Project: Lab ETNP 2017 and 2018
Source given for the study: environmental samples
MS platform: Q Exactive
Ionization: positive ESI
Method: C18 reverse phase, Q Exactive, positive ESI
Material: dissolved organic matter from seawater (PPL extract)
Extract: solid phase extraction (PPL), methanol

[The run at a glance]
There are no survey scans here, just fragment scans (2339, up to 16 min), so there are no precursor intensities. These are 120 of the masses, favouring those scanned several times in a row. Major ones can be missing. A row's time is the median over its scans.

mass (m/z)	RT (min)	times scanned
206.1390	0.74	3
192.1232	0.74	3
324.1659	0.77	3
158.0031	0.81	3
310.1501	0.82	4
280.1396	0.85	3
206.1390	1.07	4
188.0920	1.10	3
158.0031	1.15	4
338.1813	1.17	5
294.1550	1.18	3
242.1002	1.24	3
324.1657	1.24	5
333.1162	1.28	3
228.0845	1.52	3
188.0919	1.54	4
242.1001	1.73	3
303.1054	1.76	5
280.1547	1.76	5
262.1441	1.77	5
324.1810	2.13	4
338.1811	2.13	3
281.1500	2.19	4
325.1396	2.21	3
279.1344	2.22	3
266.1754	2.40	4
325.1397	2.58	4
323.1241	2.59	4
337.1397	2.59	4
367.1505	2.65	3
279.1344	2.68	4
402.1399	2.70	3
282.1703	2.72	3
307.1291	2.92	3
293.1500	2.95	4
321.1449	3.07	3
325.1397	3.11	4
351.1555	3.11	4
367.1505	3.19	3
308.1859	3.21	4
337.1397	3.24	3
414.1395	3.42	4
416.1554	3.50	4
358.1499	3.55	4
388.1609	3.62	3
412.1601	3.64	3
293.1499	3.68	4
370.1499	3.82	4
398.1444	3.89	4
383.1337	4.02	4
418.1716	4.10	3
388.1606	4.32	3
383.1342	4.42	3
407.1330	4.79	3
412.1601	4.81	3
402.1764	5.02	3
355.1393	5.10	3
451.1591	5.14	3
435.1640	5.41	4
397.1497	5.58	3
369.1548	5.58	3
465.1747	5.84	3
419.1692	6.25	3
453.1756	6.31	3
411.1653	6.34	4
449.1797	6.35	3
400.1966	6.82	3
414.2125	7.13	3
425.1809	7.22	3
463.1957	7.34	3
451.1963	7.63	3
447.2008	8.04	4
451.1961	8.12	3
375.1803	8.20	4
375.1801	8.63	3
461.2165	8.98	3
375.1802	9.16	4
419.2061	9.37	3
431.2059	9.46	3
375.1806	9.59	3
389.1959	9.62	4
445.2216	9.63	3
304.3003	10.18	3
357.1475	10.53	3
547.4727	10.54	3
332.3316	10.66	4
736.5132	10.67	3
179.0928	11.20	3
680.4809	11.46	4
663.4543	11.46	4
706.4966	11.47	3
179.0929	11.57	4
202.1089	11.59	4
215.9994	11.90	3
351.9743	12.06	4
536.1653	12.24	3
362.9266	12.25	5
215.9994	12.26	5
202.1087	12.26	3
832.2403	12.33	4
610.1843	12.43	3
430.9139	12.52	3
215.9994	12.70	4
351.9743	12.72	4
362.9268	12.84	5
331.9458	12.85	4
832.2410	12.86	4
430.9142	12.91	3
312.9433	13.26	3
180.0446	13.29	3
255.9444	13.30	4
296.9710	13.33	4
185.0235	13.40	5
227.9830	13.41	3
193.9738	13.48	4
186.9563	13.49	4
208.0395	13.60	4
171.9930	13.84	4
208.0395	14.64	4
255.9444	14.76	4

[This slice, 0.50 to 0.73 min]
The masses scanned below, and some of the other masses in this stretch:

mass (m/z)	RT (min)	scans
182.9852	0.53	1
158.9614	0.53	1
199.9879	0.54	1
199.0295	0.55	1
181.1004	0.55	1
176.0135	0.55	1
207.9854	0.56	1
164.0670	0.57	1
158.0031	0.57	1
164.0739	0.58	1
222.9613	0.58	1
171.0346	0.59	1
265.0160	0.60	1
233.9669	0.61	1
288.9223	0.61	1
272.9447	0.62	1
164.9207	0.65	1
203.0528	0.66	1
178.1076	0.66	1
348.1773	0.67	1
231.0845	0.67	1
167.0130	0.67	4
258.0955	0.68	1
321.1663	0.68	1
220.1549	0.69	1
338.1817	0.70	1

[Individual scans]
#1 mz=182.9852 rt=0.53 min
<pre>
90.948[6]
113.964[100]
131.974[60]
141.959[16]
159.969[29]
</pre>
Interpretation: Likely inorganic or metal-containing ion. Confidence 0.80.

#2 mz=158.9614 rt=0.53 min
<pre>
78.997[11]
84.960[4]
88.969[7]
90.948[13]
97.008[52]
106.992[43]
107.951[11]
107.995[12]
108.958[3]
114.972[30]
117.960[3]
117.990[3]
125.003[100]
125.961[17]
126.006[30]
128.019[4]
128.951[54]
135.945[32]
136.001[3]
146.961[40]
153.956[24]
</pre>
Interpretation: Likely salt cluster ion. A better scan would help confirm this. Confidence 0.95.

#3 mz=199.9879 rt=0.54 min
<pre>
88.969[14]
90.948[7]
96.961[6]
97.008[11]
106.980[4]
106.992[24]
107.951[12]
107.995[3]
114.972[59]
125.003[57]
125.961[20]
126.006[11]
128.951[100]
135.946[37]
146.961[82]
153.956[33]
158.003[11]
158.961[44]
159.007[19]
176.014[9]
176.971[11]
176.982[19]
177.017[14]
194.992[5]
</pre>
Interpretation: Likely inorganic or metal-containing ion. Confidence 0.80.

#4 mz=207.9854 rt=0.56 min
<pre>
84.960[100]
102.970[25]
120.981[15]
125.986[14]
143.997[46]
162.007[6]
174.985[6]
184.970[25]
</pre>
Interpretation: Likely inorganic or metal-containing ion. Confidence 0.80.

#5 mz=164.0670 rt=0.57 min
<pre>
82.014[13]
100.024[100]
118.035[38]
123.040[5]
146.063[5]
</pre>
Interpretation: Probably not a sample metabolite as such: magnesium adduct ion, MgC6H10N3O+. Confidence 0.56.

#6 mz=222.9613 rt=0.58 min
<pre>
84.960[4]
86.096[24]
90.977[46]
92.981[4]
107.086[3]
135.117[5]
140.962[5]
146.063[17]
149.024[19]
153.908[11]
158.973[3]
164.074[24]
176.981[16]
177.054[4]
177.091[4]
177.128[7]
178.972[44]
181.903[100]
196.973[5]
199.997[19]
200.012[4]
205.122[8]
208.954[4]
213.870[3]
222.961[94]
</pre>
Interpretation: Likely inorganic or metal-containing ion. A better scan would help confirm this. Confidence 0.78.

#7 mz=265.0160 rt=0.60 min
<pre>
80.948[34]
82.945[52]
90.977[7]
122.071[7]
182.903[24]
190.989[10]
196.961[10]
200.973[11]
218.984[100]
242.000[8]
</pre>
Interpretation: Likely inorganic or metal-containing ion. Confidence 0.80.

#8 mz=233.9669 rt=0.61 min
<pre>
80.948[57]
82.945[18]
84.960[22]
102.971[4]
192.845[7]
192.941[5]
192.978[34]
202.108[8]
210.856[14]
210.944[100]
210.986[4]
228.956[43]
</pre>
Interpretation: Likely inorganic or metal-containing ion. Confidence 0.80.

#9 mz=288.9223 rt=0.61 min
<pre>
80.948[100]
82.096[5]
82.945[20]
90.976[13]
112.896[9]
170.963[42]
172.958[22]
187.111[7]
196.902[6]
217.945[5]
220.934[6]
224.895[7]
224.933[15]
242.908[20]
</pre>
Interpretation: Likely inorganic or metal-containing ion. Confidence 0.80.

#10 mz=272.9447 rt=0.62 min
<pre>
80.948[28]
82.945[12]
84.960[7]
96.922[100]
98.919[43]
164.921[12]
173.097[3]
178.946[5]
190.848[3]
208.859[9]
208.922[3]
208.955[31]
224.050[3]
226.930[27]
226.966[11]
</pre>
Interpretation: Likely inorganic or metal-containing ion. Confidence 0.80.

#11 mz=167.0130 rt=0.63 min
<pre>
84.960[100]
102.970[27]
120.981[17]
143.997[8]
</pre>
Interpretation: Likely inorganic or metal-containing ion. Confidence 0.80.

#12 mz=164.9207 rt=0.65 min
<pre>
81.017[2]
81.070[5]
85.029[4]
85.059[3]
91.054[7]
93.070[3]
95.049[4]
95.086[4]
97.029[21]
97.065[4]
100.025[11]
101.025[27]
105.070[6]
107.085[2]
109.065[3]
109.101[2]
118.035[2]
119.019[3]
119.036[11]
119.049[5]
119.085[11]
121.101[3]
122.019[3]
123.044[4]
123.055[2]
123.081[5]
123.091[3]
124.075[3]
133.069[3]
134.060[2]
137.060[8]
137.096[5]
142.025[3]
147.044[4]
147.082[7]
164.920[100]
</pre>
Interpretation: No formula scored well. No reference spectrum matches.

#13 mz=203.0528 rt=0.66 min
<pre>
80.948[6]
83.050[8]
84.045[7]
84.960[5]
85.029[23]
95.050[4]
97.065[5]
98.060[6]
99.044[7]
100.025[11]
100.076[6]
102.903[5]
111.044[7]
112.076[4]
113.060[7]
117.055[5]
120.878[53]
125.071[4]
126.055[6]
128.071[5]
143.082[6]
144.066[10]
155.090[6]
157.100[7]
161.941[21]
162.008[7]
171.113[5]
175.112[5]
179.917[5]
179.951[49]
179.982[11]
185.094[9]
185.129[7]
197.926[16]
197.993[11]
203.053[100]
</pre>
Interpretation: Ion formula C6H12NaO6+; adduct and structure open. A better scan would help confirm this.

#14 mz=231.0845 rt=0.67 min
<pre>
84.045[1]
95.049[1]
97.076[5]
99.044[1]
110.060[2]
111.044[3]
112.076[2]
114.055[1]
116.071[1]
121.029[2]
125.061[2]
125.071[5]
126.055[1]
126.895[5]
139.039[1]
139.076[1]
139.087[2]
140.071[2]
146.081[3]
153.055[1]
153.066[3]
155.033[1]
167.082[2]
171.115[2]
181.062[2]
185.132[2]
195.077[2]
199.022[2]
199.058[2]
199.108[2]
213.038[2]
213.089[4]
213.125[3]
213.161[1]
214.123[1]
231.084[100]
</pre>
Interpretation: Ion formula C8H16NaO6+; adduct and structure open. A better scan would help confirm this.

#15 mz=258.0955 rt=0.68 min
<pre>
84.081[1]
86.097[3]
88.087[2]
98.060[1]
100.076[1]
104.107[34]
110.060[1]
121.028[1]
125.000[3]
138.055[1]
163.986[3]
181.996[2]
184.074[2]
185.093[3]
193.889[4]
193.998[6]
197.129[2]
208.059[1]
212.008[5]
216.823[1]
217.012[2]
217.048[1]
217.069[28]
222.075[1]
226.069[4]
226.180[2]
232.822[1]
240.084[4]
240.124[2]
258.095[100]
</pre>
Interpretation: Likely Methyl 2-acetamido-2-deoxy-glucopyranoside, COC1OC(CO)C(O)C(O)C1NC(C)=O or a close isomer (C9H17NO6, [M+Na]+). Confidence 0.71. Class: Organooxygen compounds. Another ion of the same compound would help confirm this.
Peaks:
- 258.095 = C9H17NNaO6+ (precursor)
- 240.084 = C9H15NNaO5+ (H2O lost)
- 226.069 = C8H13NNaO5+ (CH4O lost)
- 217.069 = C7H14NaO6+ (C2H3N lost)
- 104.107 = C5H14NO+
- 86.097 = C5H12N+

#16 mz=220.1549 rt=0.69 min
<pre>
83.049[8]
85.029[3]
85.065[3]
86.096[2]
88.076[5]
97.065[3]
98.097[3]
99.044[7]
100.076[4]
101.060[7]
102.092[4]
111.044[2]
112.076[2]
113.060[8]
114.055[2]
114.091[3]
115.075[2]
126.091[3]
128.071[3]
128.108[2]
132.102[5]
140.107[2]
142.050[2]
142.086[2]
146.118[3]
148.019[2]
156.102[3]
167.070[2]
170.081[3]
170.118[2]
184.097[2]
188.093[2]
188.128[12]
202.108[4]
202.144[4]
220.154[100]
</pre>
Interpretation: C10H22NO4+; most likely C10H21NO4 as [M+H]+. No structure assigned. Confidence 0.84.
Peaks:
- 220.154 = C10H22NO4+ (precursor)
- 202.144 = C10H20NO3+ (H2O lost)
- 188.128 = C9H18NO3+ (CH4O lost)
- 170.118 = C9H16NO2+
- 156.102 = C8H14NO2+
- 146.118 = C7H16NO2+ (C3H6O2 lost)
- 142.086 = C7H12NO2+
- 140.107 = C8H14NO+
- 132.102 = C6H14NO2+ (C4H8O2 lost)
- 128.108 = C7H14NO+ (C3H8O3 lost)
- 126.091 = C7H12NO+
- 115.075 = C6H11O2+
- 114.091 = C6H12NO+
- 114.055 = C5H8NO2+
- 113.060 = C6H9O2+
- 112.076 = C6H10NO+
- 111.044 = C6H7O2+
- 102.092 = C5H12NO+
- 101.060 = C5H9O2+
- 100.076 = C5H10NO+
- 99.044 = C5H7O2+
- 98.097 = C6H12N+
- 97.065 = C6H9O+
- 88.076 = C4H10NO+
- 86.096 = C5H12N+
- 85.065 = C5H9O+
- 85.029 = C4H5O2+
- 83.049 = C5H7O+

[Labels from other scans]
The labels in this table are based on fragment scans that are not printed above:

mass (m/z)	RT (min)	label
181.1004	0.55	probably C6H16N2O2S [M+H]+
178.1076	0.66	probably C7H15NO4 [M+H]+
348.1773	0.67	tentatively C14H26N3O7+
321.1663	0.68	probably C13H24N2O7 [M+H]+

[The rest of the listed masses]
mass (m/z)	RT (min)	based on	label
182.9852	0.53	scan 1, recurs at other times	probably an inorganic or metal-containing ion (perhaps background, or a peak's tail)
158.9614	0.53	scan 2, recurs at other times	probably a salt cluster ion (perhaps background, or a peak's tail)
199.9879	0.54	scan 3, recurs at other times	probably an inorganic or metal-containing ion (perhaps background, or a peak's tail)
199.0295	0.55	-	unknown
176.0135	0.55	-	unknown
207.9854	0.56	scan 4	probably an inorganic or metal-containing ion
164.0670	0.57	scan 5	probably a magnesium adduct ion
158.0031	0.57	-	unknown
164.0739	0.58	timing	probably [M+H-NH3]+ of the molecule that gives 181.1004 (C6H16N2O2S)
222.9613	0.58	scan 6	probably an inorganic or metal-containing ion
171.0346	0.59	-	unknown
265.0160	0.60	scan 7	probably an inorganic or metal-containing ion
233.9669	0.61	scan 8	probably an inorganic or metal-containing ion
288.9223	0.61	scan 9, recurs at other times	probably an inorganic or metal-containing ion (perhaps background, or a peak's tail)
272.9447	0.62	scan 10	probably an inorganic or metal-containing ion
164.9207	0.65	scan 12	unknown
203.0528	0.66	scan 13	probably C6H12NaO6+
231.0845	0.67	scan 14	probably C8H16NaO6+
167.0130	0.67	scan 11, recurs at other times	probably an inorganic or metal-containing ion (perhaps background, or a peak's tail)
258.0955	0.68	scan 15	likely Methyl 2-acetamido-2-deoxy-glucopyranoside or an isomer, C9H17NO6 [M+Na]+
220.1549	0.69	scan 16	probably C10H21NO4 [M+H]+
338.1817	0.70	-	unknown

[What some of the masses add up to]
- At 0.55 min, 2 masses probably come from one molecule, C6H16N2O2S: 181.1004 [M+H]+ and 164.0739 [M+H-NH3]+.